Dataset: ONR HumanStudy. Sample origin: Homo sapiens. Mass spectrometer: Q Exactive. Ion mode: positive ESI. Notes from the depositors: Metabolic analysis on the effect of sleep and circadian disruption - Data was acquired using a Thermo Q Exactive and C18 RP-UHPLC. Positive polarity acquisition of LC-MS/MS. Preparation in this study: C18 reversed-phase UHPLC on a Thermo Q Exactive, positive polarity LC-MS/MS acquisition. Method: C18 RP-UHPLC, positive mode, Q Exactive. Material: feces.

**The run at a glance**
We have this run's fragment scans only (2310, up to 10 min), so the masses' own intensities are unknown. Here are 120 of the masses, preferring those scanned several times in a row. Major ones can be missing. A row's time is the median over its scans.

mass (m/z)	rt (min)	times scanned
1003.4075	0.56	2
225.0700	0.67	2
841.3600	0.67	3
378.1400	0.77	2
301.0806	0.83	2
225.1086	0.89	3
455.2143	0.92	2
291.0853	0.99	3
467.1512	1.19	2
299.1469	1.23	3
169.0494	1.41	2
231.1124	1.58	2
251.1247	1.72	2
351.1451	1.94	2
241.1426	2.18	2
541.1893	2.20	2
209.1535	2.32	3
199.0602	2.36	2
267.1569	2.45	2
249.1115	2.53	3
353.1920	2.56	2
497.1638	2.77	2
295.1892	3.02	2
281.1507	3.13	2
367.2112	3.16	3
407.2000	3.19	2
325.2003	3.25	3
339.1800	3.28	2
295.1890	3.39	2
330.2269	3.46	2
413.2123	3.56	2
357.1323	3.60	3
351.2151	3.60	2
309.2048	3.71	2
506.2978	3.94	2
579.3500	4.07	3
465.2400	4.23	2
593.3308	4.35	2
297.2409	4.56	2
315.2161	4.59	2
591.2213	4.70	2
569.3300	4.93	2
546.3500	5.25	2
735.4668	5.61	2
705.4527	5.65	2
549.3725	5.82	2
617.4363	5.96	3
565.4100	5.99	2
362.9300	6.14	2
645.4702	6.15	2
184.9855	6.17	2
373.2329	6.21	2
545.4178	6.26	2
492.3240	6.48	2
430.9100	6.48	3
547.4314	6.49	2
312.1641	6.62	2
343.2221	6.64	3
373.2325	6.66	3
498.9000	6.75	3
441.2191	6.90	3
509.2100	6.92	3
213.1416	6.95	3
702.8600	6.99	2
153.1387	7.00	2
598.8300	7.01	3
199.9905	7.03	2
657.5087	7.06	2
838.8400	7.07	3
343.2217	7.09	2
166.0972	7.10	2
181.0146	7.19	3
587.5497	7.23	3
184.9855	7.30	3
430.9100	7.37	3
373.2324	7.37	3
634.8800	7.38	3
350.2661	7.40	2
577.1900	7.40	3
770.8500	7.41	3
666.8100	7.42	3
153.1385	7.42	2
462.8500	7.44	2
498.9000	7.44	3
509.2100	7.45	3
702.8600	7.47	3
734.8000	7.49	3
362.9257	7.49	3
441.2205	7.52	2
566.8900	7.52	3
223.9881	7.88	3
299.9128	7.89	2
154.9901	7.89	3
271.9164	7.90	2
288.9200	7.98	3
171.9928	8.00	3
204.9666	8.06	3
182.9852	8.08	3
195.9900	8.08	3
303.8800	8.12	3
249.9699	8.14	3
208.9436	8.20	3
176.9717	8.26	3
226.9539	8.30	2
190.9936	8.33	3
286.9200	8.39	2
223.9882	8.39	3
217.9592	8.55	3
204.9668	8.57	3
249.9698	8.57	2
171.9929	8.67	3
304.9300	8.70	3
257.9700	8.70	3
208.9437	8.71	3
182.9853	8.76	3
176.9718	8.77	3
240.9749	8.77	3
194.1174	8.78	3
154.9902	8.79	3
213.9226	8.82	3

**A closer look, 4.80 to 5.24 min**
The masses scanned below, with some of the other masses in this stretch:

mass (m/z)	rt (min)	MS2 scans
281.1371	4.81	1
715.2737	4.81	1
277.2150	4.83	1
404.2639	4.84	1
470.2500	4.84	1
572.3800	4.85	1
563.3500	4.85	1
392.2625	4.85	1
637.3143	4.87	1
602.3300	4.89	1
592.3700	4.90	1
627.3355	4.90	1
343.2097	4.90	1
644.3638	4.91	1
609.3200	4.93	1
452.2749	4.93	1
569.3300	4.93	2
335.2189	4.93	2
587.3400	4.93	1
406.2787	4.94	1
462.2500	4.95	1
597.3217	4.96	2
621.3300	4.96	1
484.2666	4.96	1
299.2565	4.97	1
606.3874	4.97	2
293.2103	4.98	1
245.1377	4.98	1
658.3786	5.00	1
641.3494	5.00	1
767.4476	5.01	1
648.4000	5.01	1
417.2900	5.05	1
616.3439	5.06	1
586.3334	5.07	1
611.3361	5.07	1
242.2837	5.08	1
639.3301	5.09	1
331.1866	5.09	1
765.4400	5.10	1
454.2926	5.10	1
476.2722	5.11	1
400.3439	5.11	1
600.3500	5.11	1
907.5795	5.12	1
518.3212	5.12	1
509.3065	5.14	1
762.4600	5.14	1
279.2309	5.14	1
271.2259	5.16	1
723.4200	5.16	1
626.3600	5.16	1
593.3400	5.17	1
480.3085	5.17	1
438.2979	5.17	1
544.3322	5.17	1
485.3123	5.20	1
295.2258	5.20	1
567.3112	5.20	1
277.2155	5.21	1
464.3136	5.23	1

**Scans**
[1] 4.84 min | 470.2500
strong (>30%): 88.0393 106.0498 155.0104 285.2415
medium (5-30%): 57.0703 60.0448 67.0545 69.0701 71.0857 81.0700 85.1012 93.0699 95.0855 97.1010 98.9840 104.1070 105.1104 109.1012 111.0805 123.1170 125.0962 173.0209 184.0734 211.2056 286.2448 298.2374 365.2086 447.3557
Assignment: Tentatively the lipid LPS 14:0 (C20H40NO9P, [M+H]+).
Assigned peaks: 57.0703: C4H9+; 60.0448: C2H6NO+; 67.0545: C5H7+; 69.0701: C5H9+; 71.0857: C5H11+; 81.0700: C6H9+; 85.1012: C6H13+; 88.0393: C3H6NO2+; 93.0699: C7H9+; 95.0855: C7H11+; 97.1010: C7H13+; 98.9840: H4O4P+; 104.1070: C5H14NO+; 106.0498: C3H8NO3+; 109.1012: C8H13+; 111.0805: C7H11O+; 123.1170: C9H15+; 155.0104: C3H8O5P+; 173.0209: C3H10O6P+; 184.0734: C5H15NO4P+; 211.2056: C14H27O+; 285.2415: C17H33O3+ loss of C3H8NO6P; 298.2374: C17H32NO3+ loss of C3H9O6P; 365.2086: C17H34O6P+ loss of C3H7NO3

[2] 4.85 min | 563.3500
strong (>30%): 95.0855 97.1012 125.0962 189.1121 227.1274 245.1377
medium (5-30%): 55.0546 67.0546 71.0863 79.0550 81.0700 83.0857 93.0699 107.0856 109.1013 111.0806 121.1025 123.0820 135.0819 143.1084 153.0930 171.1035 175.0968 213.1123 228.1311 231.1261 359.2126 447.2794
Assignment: By mass alone: 109.1013 C8H13+, 107.0856 C8H11+, 97.1012 C7H13+, 95.0855 C7H11+, 93.0699 C7H9+, 83.0857 C6H11+, 81.0700 C6H9+, 79.0550 C6H7+, 71.0863 C5H11+, 67.0546 C5H7+, 55.0546 C4H7+.

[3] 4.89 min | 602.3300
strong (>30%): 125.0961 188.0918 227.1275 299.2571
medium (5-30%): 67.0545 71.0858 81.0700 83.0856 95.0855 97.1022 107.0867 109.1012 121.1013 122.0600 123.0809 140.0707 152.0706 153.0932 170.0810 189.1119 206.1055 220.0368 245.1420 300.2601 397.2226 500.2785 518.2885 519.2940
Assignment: Ranked ion formulas (unconfirmed): C33H48NO9+, score 0.15. By mass alone: 123.0809 C8H11O+, 121.1013 C9H13+, 109.1012 C8H13+, 97.1022 C7H13+, 95.0855 C7H11+, 83.0856 C6H11+, 81.0700 C6H9+, 71.0858 C5H11+, 67.0545 C5H7+.

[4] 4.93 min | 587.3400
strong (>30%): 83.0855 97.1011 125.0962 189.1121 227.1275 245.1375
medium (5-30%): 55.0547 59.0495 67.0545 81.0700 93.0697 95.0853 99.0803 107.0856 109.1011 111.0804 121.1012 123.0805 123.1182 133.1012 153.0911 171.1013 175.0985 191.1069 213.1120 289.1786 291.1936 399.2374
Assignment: Tentative composition C30H51O11+. Another ion of the same compound would help confirm this.
Assigned peaks: 55.0547: C4H7+; 59.0495: C3H7O+; 67.0545: C5H7+; 81.0700: C6H9+; 83.0855: C6H11+; 93.0697: C7H9+; 95.0853: C7H11+; 97.1011: C7H13+; 99.0803: C6H11O+; 107.0856: C8H11+; 109.1011: C8H13+; 111.0804: C7H11O+; 121.1012: C9H13+; 123.0805: C8H11O+; 133.1012: C10H13+; 153.0911: C9H13O2+; 171.1013: C9H15O3+; 189.1121: C9H17O4+; 191.1069: C12H15O2+; 213.1120: C11H17O4+; 227.1275: C12H19O4+; 245.1375: C12H21O5+; 289.1786: C18H25O3+; 291.1936: C18H27O3+; 399.2374: C21H35O7+ loss of C9H16O4

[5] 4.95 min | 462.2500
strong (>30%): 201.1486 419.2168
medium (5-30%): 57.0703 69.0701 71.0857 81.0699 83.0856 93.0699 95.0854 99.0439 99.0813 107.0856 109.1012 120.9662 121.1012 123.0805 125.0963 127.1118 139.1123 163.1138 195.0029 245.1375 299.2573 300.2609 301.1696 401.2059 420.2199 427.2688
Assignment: By mass alone: 139.1123 C9H15O+, 121.1012 C9H13+, 109.1012 C8H13+, 107.0856 C8H11+, 99.0813 C6H11O+, 95.0854 C7H11+, 93.0699 C7H9+, 83.0856 C6H11+, 81.0699 C6H9+, 71.0857 C5H11+, 69.0701 C5H9+, 57.0703 C4H9+.

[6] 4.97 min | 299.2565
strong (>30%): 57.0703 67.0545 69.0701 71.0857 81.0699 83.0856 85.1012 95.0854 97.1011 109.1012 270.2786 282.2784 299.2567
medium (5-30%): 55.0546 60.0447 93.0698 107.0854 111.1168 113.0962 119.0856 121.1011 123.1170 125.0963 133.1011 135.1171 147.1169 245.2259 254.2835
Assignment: The ion is C18H35O3+.
Assigned peaks: 55.0546: C4H7+; 57.0703: C4H9+; 67.0545: C5H7+; 69.0701: C5H9+; 71.0857: C5H11+; 81.0699: C6H9+; 83.0856: C6H11+; 85.1012: C6H13+; 93.0698: C7H9+; 95.0854: C7H11+; 97.1011: C7H13+; 107.0854: C8H11+; 109.1012: C8H13+ loss of C10H22O3; 111.1168: C8H15+ loss of C10H20O3; 113.0962: C7H13O+ loss of C11H22O2; 119.0856: C9H11+; 121.1011: C9H13+; 123.1170: C9H15+ loss of C9H20O3; 133.1011: C10H13+; 135.1171: C10H15+; 147.1169: C11H15+; 245.2259: C18H29+ loss of 3 H2O; 299.2567: C18H35O3+ (precursor)

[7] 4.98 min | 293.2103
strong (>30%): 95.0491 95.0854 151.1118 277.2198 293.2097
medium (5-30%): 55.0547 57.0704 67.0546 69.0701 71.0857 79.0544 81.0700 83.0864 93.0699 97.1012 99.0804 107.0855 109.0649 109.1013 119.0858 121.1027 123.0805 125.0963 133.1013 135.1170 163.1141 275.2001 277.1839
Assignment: The ion is C18H29O3+.
Assigned peaks: 55.0547: C4H7+; 57.0704: C4H9+; 67.0546: C5H7+; 69.0701: C5H9+; 71.0857: C5H11+; 79.0544: C6H7+; 81.0700: C6H9+; 83.0864: C6H11+; 93.0699: C7H9+; 95.0491: C6H7O+ loss of C12H22O2; 95.0854: C7H11+ loss of C11H18O3; 97.1012: C7H13+ loss of C11H16O3; 99.0804: C6H11O+ loss of C12H18O2; 107.0855: C8H11+ loss of C10H18O3; 109.0649: C7H9O+ loss of C11H20O2; 109.1013: C8H13+ loss of C10H16O3; 119.0858: C9H11+ loss of C9H18O3; 123.0805: C8H11O+ loss of C10H18O2; 133.1013: C10H13+ loss of C8H16O3; 135.1170: C10H15+ loss of C8H14O3; 151.1118: C10H15O+ loss of C8H14O2; 275.2001: C18H27O2+ loss of H2O; 293.2097: C18H29O3+ (precursor)

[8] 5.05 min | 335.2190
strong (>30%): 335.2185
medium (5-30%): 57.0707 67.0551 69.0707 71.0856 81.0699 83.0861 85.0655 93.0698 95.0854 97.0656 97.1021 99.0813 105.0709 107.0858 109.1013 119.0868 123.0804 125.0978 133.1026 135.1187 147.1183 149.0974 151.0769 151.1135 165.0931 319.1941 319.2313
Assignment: By mass alone: 109.1013 C8H13+, 107.0858 C8H11+, 105.0709 C8H9+, 99.0813 C6H11O+, 97.1021 C7H13+, 97.0656 C6H9O+, 95.0854 C7H11+, 93.0698 C7H9+, 85.0655 C5H9O+, 83.0861 C6H11+, 81.0699 C6H9+, 71.0856 C5H11+, 69.0707 C5H9+, 67.0551 C5H7+, 57.0707 C4H9+.

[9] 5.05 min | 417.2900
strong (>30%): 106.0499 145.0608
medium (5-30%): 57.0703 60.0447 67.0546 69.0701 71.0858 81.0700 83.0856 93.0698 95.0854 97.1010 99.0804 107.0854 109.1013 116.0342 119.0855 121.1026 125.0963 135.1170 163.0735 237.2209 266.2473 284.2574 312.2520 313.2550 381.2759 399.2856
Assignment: By mass alone: 135.1170 C10H15+, 119.0855 C9H11+, 116.0342 C4H6NO3+, 109.1013 C8H13+, 107.0854 C8H11+, 106.0499 C3H8NO3+, 97.1010 C7H13+, 95.0854 C7H11+, 93.0698 C7H9+, 83.0856 C6H11+, 81.0700 C6H9+, 71.0858 C5H11+, 69.0701 C5H9+, 67.0546 C5H7+, 60.0447 C2H6NO+, 57.0703 C4H9+.

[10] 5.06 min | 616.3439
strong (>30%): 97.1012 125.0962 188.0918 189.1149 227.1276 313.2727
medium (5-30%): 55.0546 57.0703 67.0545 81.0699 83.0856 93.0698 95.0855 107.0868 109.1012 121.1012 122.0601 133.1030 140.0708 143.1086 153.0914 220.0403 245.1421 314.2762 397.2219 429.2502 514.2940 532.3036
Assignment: Ion C27H55NO12P+, likely [M+H]+ of C27H54NO12P; structure open. Likely class: Glycerophospholipids. A better scan would help confirm this.
Candidates for C27H54NO12P [M+H]+, with the chance of each: CCCCCCCCCCCCCCCC(=O)OCC(O)COP(=O)(O)OCCNCC1(O)OCC(O)C(O)C1O (0.17); CCCCCCCCCCCCCCCC(=O)OC(CO)COP(=O)(O)OCCNCC1(O)OCC(O)C(O)C1O (0.06); something else (0.77)
Assigned peaks: 55.0546: C4H7+; 57.0703: C4H9+; 67.0545: C5H7+; 81.0699: C6H9+; 83.0856: C6H11+; 93.0698: C7H9+; 95.0855: C7H11+; 97.1012: C7H13+; 109.1012: C8H13+; 121.1012: C9H13+; 122.0601: C7H8NO+; 140.0708: C7H10NO2+; 153.0914: C9H13O2+; 188.0918: C8H14NO4+; 189.1149: C12H15NO+•; 227.1276: C12H19O4+; 245.1421: C15H19NO2+•; 313.2727: C19H37O3+; 514.2940: C26H45NO7P+; 532.3036: C26H47NO8P+

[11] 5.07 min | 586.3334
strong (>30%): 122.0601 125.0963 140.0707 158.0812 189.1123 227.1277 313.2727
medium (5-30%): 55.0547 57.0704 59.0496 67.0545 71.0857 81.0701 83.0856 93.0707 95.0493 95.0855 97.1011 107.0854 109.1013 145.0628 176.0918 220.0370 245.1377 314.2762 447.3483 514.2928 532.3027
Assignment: Neutral losses: 3 H2O to 532.3027. By mass alone: 109.1013 C8H13+, 107.0854 C8H11+, 97.1011 C7H13+, 95.0855 C7H11+, 93.0707 C7H9+, 83.0856 C6H11+, 81.0701 C6H9+, 71.0857 C5H11+, 67.0545 C5H7+, 59.0496 C3H7O+, 57.0704 C4H9+, 55.0547 C4H7+.

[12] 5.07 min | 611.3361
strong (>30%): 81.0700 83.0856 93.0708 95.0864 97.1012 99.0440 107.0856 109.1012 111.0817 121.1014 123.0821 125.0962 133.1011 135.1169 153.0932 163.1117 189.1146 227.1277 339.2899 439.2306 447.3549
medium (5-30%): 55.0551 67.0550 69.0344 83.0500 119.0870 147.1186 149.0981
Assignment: By mass alone: 135.1169 C10H15+, 133.1011 C10H13+, 121.1014 C9H13+, 109.1012 C8H13+, 107.0856 C8H11+, 97.1012 C7H13+, 95.0864 C7H11+, 93.0708 C7H9+, 83.0856 C6H11+, 83.0500 C5H7O+, 81.0700 C6H9+, 69.0344 C4H5O+, 67.0550 C5H7+, 55.0551 C4H7+.

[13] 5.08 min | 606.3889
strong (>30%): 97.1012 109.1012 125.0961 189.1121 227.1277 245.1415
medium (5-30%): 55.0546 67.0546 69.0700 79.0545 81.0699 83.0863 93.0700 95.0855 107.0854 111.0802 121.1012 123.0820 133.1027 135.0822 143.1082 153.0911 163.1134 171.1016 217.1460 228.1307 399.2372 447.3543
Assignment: By mass alone: 121.1012 C9H13+, 109.1012 C8H13+, 107.0854 C8H11+, 97.1012 C7H13+, 95.0855 C7H11+, 93.0700 C7H9+, 83.0863 C6H11+, 81.0699 C6H9+, 79.0545 C6H7+, 69.0700 C5H9+, 67.0546 C5H7+, 55.0546 C4H7+.

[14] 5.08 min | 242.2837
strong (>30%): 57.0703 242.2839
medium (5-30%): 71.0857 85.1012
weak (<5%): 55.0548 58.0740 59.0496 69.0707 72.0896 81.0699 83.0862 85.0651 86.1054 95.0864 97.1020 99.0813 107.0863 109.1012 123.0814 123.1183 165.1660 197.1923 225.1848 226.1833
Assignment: The ion is C16H36N+. Likely class: Organonitrogen compounds.
Assigned peaks: 57.0703: C4H9+ loss of C12H27N; 69.0707: C5H9+; 71.0857: C5H11+ loss of C11H25N; 83.0862: C6H11+; 85.1012: C6H13+ loss of C10H23N; 97.1020: C7H13+; 242.2839: C16H36N+ (precursor)

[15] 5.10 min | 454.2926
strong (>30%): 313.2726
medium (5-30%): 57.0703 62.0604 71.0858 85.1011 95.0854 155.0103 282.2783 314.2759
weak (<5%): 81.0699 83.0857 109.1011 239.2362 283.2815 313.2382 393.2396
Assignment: Lipid: LPE 16:0 (C21H44NO7P, [M+H]+). The spectrum gives chain length, not branching or attachment site.
Assigned peaks: 57.0703: C4H9+; 62.0604: C2H8NO+; 71.0858: C5H11+; 85.1011: C6H13+; 95.0854: C7H11+; 155.0103: C3H8O5P+; 282.2783: C18H36NO+ loss of C3H9O6P; 313.2382: C18H33O4+; 313.2726: C19H37O3+ loss of C2H8NO4P

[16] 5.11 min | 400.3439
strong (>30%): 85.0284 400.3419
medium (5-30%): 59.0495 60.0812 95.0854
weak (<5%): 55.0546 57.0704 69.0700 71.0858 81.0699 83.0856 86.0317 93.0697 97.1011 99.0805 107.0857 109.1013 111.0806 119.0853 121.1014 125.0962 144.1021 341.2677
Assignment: Fragments are those of a acylcarnitine. Mass fits CAR 16:0, C23H45NO4, as [M+H]+. The spectrum gives chain length, not branching or attachment site.
Assigned peaks: 59.0495: C3H7O+; 60.0812: C3H10N+; 71.0858: C5H11+; 81.0699: C6H9+; 85.0284: C4H5O2+; 95.0854: C7H11+; 109.1013: C8H13+; 341.2677: C20H37O4+ loss of C3H9N; 400.3419: C23H46NO4+ (precursor)

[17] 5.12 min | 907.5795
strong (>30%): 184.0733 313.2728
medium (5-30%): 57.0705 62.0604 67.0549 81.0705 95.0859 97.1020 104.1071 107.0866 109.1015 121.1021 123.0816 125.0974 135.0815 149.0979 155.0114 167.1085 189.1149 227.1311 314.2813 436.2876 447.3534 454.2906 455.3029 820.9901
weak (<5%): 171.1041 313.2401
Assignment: Elutes with scan 15, and the two masses fit one molecule, C21H44NO7P, as [M+H]+ there and [2M+H]+ here. Tentatively the lipid LPE 16:0 (C21H44NO7P, [2M+H]+). Another ion of the same compound would help confirm this.
Assigned peaks: 57.0705: C4H9+; 62.0604: C2H8NO+; 67.0549: C5H7+; 81.0705: C6H9+; 95.0859: C7H11+; 97.1020: C7H13+; 104.1071: C5H14NO+; 107.0866: C8H11+; 109.1015: C8H13+; 121.1021: C9H13+; 135.0815: C9H11O+; 155.0114: C3H8O5P+; 184.0733: C5H15NO4P+; 313.2728: C19H37O3+; 454.2906: C21H45NO7P+

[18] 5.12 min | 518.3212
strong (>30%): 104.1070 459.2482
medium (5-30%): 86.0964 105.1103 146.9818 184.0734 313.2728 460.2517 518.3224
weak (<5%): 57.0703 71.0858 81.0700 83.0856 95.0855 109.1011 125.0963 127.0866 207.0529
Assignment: Lipid LPC 16:0 (C24H50NO7P, [M+Na]+), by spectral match.
Assigned peaks: 57.0703: C4H9+; 71.0858: C5H11+; 81.0700: C6H9+; 83.0856: C6H11+; 86.0964: C5H12N+; 95.0855: C7H11+; 104.1070: C5H14NO+; 109.1011: C8H13+; 146.9818: C2H5NaO4P+; 313.2728: C19H37O3+; 459.2482: C21H41NaO7P+ loss of C3H9N; 518.3224: C24H50NNaO7P+ (precursor)

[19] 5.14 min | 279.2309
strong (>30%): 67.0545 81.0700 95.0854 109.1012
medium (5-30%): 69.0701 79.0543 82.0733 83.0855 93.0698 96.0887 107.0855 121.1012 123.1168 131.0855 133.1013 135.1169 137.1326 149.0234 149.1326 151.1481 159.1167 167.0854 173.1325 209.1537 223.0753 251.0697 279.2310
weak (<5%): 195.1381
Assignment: The ion is C18H31O2+. Likely class: Fatty Acyls.
Assigned peaks: 67.0545: C5H7+; 69.0701: C5H9+; 79.0543: C6H7+; 81.0700: C6H9+ loss of C12H22O2; 83.0855: C6H11+ loss of C12H20O2; 93.0698: C7H9+ loss of C11H22O2; 95.0854: C7H11+ loss of C11H20O2; 107.0855: C8H11+ loss of C10H20O2; 109.1012: C8H13+ loss of C10H18O2; 121.1012: C9H13+ loss of C9H18O2; 123.1168: C9H15+ loss of C9H16O2; 131.0855: C10H11+; 133.1013: C10H13+ loss of C8H18O2; 135.1169: C10H15+ loss of C8H16O2; 137.1326: C10H17+ loss of C8H14O2; 149.1326: C11H17+ loss of C7H14O2; 151.1481: C11H19+ loss of C7H12O2; 195.1381: C12H19O2+ loss of C6H12; 209.1537: C13H21O2+ loss of C5H10; 279.2310: C18H31O2+ (precursor)

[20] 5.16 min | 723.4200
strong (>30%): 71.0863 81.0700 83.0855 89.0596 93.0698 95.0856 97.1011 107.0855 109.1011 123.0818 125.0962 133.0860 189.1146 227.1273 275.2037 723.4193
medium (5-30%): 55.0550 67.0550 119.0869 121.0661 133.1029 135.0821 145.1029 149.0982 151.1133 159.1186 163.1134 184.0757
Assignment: By mass alone: 109.1011 C8H13+, 107.0855 C8H11+, 97.1011 C7H13+, 95.0856 C7H11+, 93.0698 C7H9+, 89.0596 C4H9O2+, 83.0855 C6H11+, 81.0700 C6H9+, 71.0863 C5H11+, 67.0550 C5H7+, 55.0550 C4H7+. Often a marker: 89.0596 (polyethylene glycol unit); isomers are possible.

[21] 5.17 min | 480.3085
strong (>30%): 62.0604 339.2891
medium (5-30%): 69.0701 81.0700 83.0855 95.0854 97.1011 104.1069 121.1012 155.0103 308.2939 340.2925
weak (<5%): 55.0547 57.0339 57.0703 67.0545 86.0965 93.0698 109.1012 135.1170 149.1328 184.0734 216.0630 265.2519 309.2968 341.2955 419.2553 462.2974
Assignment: Fragments are those of a lysophosphatidylethanolamine. Mass fits LPE 18:1, C23H46NO7P, as [M+H]+.
Assigned peaks: 62.0604: C2H8NO+; 67.0545: C5H7+; 69.0701: C5H9+; 81.0700: C6H9+; 83.0855: C6H11+; 95.0854: C7H11+; 97.1011: C7H13+; 109.1012: C8H13+; 121.1012: C9H13+; 155.0103: C3H8O5P+; 265.2519: C18H33O+; 308.2939: C20H38NO+ loss of C3H9O6P; 339.2891: C21H39O3+ loss of C2H8NO4P

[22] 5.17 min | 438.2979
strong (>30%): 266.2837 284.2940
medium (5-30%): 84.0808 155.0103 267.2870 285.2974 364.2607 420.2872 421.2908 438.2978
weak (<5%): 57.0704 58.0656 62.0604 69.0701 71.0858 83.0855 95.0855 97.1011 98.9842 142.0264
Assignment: Elutes with scan 16, and the two masses fit one molecule, C23H45NO4, as [M+H]+ there and [M+K]+ here. Going by this scan only: [M+H]+ of C21H44NO6P. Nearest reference: LPE O-16:1; the fit is partial. The chain is known only by its carbons and double bonds. Belongs to ether lysophosphatidylethanolamine.
Assigned peaks: 83.0855: C6H11+; 84.0808: C5H10N+; 95.0855: C7H11+; 97.1011: C7H13+; 98.9842: H4O4P+; 142.0264: C2H9NO4P+; 155.0103: C3H8O5P+; 266.2837: C18H36N+ loss of C3H9O6P; 284.2940: C18H38NO+ loss of C3H7O5P; 364.2607: C18H39NO4P+ loss of C3H6O2; 420.2872: C21H43NO5P+ loss of H2O; 438.2978: C21H45NO6P+ (precursor)

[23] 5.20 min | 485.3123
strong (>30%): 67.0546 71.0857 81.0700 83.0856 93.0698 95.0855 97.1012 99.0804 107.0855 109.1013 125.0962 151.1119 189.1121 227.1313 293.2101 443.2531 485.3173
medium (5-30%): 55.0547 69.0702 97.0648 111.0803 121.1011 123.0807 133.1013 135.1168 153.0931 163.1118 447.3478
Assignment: By mass alone: 135.1168 C10H15+, 133.1013 C10H13+, 121.1011 C9H13+, 109.1013 C8H13+, 107.0855 C8H11+, 97.1012 C7H13+, 95.0855 C7H11+, 93.0698 C7H9+, 83.0856 C6H11+, 81.0700 C6H9+, 71.0857 C5H11+, 69.0702 C5H9+, 67.0546 C5H7+, 55.0547 C4H7+.

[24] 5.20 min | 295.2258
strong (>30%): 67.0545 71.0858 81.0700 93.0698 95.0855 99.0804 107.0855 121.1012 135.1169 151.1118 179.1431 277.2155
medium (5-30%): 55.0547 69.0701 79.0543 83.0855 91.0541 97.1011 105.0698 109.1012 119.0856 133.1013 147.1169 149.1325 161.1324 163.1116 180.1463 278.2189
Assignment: Lipid FA 18:3;O (C18H30O3, [M+H]+), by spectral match.
Assigned peaks: 55.0547: C4H7+; 67.0545: C5H7+; 69.0701: C5H9+; 71.0858: C5H11+; 79.0543: C6H7+; 81.0700: C6H9+; 83.0855: C6H11+; 91.0541: C7H7+; 93.0698: C7H9+; 95.0855: C7H11+; 97.1011: C7H13+ loss of C11H18O3; 99.0804: C6H11O+ loss of C12H20O2; 105.0698: C8H9+ loss of C10H22O3; 107.0855: C8H11+ loss of C10H20O3; 109.1012: C8H13+ loss of C10H18O3; 119.0856: C9H11+ loss of C9H20O3; 121.1012: C9H13+ loss of C9H18O3; 133.1013: C10H13+ loss of C8H18O3; 135.1169: C10H15+ loss of C8H16O3; 147.1169: C11H15+ loss of C7H16O3; 149.1325: C11H17+ loss of C7H14O3; 151.1118: C10H15O+ loss of C8H16O2; 161.1324: C12H17+ loss of C6H14O3; 163.1116: C11H15O+ loss of C7H16O2; 179.1431: C12H19O+ loss of C6H12O2; 277.2155: C18H29O2+ loss of H2O

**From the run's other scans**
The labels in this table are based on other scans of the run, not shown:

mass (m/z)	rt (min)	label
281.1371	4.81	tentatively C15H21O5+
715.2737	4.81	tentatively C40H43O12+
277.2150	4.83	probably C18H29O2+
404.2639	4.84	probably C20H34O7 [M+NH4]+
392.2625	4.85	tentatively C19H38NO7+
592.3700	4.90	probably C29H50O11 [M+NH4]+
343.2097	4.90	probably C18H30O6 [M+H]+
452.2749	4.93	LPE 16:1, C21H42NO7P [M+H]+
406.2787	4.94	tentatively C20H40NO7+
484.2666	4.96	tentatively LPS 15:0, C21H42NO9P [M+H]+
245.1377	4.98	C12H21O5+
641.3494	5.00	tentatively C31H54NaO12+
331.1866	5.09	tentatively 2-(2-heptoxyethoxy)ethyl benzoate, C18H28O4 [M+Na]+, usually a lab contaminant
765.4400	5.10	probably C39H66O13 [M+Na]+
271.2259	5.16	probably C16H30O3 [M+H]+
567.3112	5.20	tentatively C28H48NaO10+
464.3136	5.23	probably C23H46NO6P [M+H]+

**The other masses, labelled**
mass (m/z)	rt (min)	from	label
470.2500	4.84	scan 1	tentatively LPS 14:0, C20H40NO9P [M+H]+
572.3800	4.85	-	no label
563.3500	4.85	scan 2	no label
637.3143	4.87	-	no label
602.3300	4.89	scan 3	no label
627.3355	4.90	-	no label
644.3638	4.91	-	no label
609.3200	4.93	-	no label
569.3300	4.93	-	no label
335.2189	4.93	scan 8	no label
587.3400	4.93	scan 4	tentatively C30H51O11+
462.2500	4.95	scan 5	no label
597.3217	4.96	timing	probably [M+Na]+ of the molecule that gives 592.3700 (C29H50O11)
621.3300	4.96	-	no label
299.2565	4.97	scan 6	C18H35O3+
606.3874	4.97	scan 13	no label
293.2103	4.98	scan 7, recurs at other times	C18H29O3+ (perhaps background, or a peak's tail)
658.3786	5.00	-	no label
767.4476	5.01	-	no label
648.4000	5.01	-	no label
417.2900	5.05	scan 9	no label
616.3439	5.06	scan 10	probably C27H54NO12P [M+H]+
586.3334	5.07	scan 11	no label
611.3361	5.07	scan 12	no label
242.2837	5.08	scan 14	C16H36N+
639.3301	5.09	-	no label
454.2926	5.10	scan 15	LPE 16:0, C21H44NO7P [M+H]+
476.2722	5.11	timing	probably [M+Na]+ of the molecule that gives 454.2926 (LPE 16:0)
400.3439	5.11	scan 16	CAR 16:0, C23H45NO4 [M+H]+
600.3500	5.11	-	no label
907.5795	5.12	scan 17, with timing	probably [2M+H]+ of the molecule that gives 454.2926 (LPE 16:0)
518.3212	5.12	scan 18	putatively LPC 16:0, C24H50NO7P [M+Na]+
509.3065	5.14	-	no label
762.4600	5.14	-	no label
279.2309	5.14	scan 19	C18H31O2+
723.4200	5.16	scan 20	no label
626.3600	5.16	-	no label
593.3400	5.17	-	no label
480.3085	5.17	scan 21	LPE 18:1, C23H46NO7P [M+H]+
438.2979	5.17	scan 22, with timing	tentatively LPE O-16:1 or an isomer, C21H44NO6P [M+H]+, though it may just be [M+K]+ of the molecule that gives 400.3439 (CAR 16:0)
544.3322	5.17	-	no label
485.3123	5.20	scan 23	no label
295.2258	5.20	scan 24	putatively FA 18:3;O, C18H30O3 [M+H]+
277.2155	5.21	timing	probably [M+H-H2O]+ of the molecule that gives 295.2258 (putatively FA 18:3;O)

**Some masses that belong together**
- At 4.90 min, 2 masses probably come from one molecule, C29H50O11: 592.3700 [M+NH4]+ and 597.3217 [M+Na]+.
- At 5.10 min, 3 masses probably come from one molecule, LPE 16:0 (C21H44NO7P): 454.2926 [M+H]+, 476.2722 [M+Na]+ and 907.5795 [2M+H]+.
- At 5.20 min, 2 masses probably come from one molecule, putatively FA 18:3;O (C18H30O3): 295.2258 [M+H]+ and 277.2155 [M+H-H2O]+.